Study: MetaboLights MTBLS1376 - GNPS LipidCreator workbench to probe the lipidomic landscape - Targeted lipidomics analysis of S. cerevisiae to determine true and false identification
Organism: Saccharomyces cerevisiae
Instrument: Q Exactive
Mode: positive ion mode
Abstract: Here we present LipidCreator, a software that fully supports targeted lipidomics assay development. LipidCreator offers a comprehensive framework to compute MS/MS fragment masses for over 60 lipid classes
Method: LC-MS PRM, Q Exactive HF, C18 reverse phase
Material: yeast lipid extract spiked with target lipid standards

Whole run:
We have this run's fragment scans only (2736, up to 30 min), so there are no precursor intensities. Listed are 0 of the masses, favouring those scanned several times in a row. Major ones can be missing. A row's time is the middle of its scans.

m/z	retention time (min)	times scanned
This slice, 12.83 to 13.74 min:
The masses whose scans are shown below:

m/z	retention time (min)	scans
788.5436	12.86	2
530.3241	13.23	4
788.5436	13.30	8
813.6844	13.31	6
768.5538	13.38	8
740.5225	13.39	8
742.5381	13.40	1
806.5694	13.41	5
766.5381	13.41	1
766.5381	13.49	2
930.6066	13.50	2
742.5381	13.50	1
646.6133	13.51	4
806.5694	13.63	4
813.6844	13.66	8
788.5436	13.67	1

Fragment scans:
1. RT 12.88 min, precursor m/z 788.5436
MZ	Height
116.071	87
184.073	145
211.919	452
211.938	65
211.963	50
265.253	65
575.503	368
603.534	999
PS 36:2, C42H78NO10P, [M+H]+; phosphatidylserine by its class-specific fragments.
Assigned peaks: m/z 116.071 C5H10NO2+ | m/z 265.253 C18H33O+ | m/z 575.503 C37H67O4+ | m/z 603.534 C39H71O4+

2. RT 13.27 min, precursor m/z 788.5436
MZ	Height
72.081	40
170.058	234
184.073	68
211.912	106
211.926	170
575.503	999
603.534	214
[M+H]+ of PS 36:2, C42H78NO10P. Confidence 0.93.
Assigned peaks: m/z 72.081 C4H10N+ | m/z 170.058 C4H13NO4P+ | m/z 184.073 C5H15NO4P+ | m/z 575.503 C37H67O4+ | m/z 603.534 C39H71O4+

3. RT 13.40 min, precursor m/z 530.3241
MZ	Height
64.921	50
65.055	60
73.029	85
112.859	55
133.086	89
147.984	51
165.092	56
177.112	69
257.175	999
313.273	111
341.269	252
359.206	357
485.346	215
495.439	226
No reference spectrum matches. Ranked ion formulas (unconfirmed): C27H49NO7P+, score 0.56. The first would be C27H48NO7P as [M+H]+. If C27H49NO7P+: fragment formulas: 341.269 C20H37O4+, 313.273 C19H37O3+, 257.175 C14H25O4+, 165.092 C10H13O2+, 73.029 C3H5O2+.

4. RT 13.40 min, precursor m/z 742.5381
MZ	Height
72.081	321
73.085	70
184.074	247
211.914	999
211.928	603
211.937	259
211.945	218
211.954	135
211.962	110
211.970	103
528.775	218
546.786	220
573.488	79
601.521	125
Tentative composition C41H77NO8P+. Much of the strong signal is not assigned to this ion.

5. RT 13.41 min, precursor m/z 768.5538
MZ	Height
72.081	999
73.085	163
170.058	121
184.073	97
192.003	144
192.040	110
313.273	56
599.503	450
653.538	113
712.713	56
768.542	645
[M+H]+ of C43H78NO8P; a weak lead is CCCCCC=CCC=CCC=CCC=CCCCC(=O)OC(COC(=O)CCCCCCCCCCCCCCC)COP(=O)(O)OCCN(C)C or something close to it. Confidence 0.53. Likely class: Glycerophospholipids.
Assigned peaks: m/z 72.081 C4H10N+ | m/z 170.058 C4H13NO4P+ | m/z 184.073 C5H15NO4P+ | m/z 313.273 C19H37O3+ | m/z 599.503 C39H67O4+
Chance of each structure for C43H78NO8P [M+H]+: 0.21 CCCCCC=CCC=CCC=CCC=CCCCC(=O)OC(COC(=O)CCCCCCCCCCCCCCC)COP(=O)(O)OCCN(C)C | 0.19 CCCCCC=CCC=CCC=CCC=CCCCC(=O)OCC(COP(=O)(O)OCCN(C)C)OC(=O)CCCCCCCCCCCCCCC | 0.11 CCCCCC=CCC=CCCCCCCCC(=O)OCC(COP(=O)(O)OCCN(C)C)OC(=O)CCCCCCCC=CCC=CCCCCC | 0.49 none of these

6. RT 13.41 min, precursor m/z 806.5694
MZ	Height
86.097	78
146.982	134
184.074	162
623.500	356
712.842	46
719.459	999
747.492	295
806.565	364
Tentative composition C46H81NO8P+. A better scan would help confirm this.

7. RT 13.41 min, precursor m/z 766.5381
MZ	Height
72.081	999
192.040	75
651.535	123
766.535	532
Tentative composition C43H77NO8P+. Confidence 0.88. Likely class: Glycerophospholipids. A better scan would help confirm this.
Assigned peaks: m/z 651.535 C39H74NO4P+• | m/z 766.535 C43H77NO8P+ precursor

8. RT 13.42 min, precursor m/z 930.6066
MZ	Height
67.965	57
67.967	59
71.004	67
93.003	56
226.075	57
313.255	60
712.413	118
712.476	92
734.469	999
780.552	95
Tentative composition C49H89NO13P+.

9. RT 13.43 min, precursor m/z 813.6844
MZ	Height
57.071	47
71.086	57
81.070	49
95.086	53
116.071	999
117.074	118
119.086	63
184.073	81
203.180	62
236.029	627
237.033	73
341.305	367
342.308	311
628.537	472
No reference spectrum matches. No confident formula. Fragments with one fitting formula: 119.086 C9H11+, 116.071 C5H10NO2+, 95.086 C7H11+.

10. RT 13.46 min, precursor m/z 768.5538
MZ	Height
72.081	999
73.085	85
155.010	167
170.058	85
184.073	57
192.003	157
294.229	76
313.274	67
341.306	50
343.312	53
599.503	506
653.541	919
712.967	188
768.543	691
[M+H]+ of C43H78NO8P; a weak lead is CCCCCC=CCC=CCC=CCCCCC(=O)OC(COC(=O)CCCCCCCC=CCCCCCCCC)COP(=O)(O)OCCN(C)C or something close to it. Confidence 0.52. Likely class: Glycerophospholipids. A better scan would help confirm this.
Assigned peaks: m/z 72.081 C4H10N+ | m/z 155.010 C3H8O5P+ | m/z 170.058 C4H13NO4P+ | m/z 184.073 C5H15NO4P+ | m/z 294.229 C14H32NO5+ | m/z 313.274 C19H37O3+ | m/z 341.306 C21H41O3+ | m/z 599.503 C39H67O4+

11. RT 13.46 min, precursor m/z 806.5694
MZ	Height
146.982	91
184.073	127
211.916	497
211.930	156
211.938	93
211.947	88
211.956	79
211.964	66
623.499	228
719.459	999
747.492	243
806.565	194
Tentative composition C46H81NO8P+.

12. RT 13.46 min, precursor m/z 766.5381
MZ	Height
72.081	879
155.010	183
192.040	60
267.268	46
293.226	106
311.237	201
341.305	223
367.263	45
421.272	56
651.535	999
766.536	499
Tentative composition C43H77NO8P+. Confidence 0.89. Likely class: Glycerophospholipids.
Assigned peaks: m/z 155.010 C3H8O5P+ | m/z 267.268 C18H35O+ | m/z 293.226 C22H29+ | m/z 311.237 C22H31O+ | m/z 341.305 C21H41O3+ | m/z 367.263 C25H35O2+ | m/z 421.272 C21H42O6P+ | m/z 651.535 C39H74NO4P+• | m/z 766.536 C43H77NO8P+ precursor

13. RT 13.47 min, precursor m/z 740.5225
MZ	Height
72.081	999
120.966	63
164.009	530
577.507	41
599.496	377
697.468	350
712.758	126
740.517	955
A weak lead: PE 34:1, C39H76NO8P, [M+Na]+. Confidence 0.63.
Assigned peaks: m/z 72.081 C4H10N+ | m/z 164.009 C2H8NNaO4P+ | m/z 740.517 C39H76NNaO8P+ precursor

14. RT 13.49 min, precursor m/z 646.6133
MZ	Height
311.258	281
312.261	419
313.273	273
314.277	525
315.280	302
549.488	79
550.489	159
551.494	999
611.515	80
Likely inorganic or metal-containing ion. A better scan would help confirm this. Confidence 0.78.

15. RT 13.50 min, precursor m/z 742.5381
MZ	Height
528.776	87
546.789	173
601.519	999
Lipid: PE 36:3 (C41H76NO8P, [M+H]+).
Assigned peaks: m/z 601.519 C39H69O4+

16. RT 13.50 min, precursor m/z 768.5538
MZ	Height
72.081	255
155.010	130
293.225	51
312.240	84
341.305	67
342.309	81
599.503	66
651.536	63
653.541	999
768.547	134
The ion is C43H79NO8P+. A better scan would help confirm this.

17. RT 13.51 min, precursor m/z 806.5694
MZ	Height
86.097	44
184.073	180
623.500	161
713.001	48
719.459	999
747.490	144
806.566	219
Tentative composition C46H81NO8P+.

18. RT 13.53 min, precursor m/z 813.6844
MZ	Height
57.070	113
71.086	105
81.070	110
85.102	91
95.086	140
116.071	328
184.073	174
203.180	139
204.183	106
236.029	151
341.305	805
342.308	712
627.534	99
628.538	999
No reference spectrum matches. No confident formula. Fragments with one fitting formula: 116.071 C5H10NO2+, 95.086 C7H11+, 85.102 C6H13+, 81.070 C6H9+, 71.086 C5H11+.

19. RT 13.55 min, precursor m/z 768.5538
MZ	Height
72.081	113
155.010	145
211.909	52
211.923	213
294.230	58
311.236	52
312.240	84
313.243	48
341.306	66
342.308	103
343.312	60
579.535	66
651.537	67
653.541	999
The ion is C43H79NO8P+. A better scan would help confirm this.

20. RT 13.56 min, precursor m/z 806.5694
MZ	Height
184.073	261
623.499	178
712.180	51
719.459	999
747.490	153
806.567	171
Tentative composition C46H81NO8P+.

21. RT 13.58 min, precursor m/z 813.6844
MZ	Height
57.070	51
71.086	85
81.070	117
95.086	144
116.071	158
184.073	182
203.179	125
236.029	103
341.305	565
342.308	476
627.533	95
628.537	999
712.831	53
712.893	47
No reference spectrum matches. No confident formula. Fragments with one fitting formula: 116.071 C5H10NO2+, 95.086 C7H11+, 81.070 C6H9+, 71.086 C5H11+.

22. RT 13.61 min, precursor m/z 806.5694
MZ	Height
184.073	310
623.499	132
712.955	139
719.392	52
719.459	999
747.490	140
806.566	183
Tentative composition C46H81NO8P+. A better scan would help confirm this.

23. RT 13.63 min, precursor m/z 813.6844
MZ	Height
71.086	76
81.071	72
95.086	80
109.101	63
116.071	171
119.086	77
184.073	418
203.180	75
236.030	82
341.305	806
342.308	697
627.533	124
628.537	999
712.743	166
Tentative composition C47H94N2O6P+.

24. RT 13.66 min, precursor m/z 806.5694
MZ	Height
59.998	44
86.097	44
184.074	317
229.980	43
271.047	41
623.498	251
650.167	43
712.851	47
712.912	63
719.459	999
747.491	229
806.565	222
Tentative composition C46H81NO8P+.

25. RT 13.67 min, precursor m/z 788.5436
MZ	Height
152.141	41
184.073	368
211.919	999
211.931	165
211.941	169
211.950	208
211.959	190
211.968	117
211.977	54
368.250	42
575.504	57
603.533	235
The ion is C42H79NO10P+. Much of the strong signal is not assigned to this ion.

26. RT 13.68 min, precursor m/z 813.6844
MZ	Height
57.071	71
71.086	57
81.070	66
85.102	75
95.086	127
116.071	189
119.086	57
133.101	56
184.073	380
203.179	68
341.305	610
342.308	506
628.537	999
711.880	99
Tentative composition C47H94N2O6P+.

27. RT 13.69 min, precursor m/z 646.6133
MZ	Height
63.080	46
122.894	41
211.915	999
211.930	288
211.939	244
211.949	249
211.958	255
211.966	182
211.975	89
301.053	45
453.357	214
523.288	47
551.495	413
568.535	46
Likely inorganic or metal-containing ion. Confidence 0.65.

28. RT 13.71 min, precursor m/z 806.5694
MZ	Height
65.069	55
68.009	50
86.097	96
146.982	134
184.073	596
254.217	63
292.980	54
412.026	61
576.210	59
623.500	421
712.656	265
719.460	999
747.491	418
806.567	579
Tentative composition C46H81NO8P+.

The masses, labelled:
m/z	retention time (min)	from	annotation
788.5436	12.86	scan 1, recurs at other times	PS 36:2, C42H78NO10P [M+H]+ (perhaps background, or a peak's tail)
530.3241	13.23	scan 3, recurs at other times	unknown (perhaps background, or a peak's tail)
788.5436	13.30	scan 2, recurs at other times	PS 36:2, C42H78NO10P [M+H]+ (perhaps background, or a peak's tail)
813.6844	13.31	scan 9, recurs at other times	unknown (perhaps background, or a peak's tail)
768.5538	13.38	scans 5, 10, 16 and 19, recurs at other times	tentatively CCCCCC=CCC=CCC=CCC=CCCCC(=O)OC(COC(=O)CCCCCCCCCCCCCCC)COP(=O)(O)OCCN(C)C or an isomer, C43H78NO8P [M+H]+ (perhaps background, or a peak's tail)
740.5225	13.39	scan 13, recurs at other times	tentatively PE 34:1, C39H76NO8P [M+Na]+ (perhaps background, or a peak's tail)
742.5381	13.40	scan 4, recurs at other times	tentatively C41H77NO8P+ (the spectrum may be mixed) (perhaps background, or a peak's tail)
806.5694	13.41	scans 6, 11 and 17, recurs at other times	tentatively C46H81NO8P+ (perhaps background, or a peak's tail)
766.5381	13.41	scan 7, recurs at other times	tentatively C43H77NO8P+ (perhaps background, or a peak's tail)
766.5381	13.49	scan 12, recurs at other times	tentatively C43H77NO8P+ (perhaps background, or a peak's tail)
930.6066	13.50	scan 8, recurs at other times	tentatively C49H89NO13P+ (perhaps background, or a peak's tail)
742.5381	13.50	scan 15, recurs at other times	PE 36:3, C41H76NO8P [M+H]+ (perhaps background, or a peak's tail)
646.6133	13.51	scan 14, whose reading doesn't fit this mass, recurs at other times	unknown (perhaps background, or a peak's tail)
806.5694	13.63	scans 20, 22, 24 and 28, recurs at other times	tentatively C46H81NO8P+ (perhaps background, or a peak's tail)
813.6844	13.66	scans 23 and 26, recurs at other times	tentatively C47H94N2O6P+ (perhaps background, or a peak's tail)
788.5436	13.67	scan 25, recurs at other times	probably C42H79NO10P+ (the spectrum may be mixed) (perhaps background, or a peak's tail)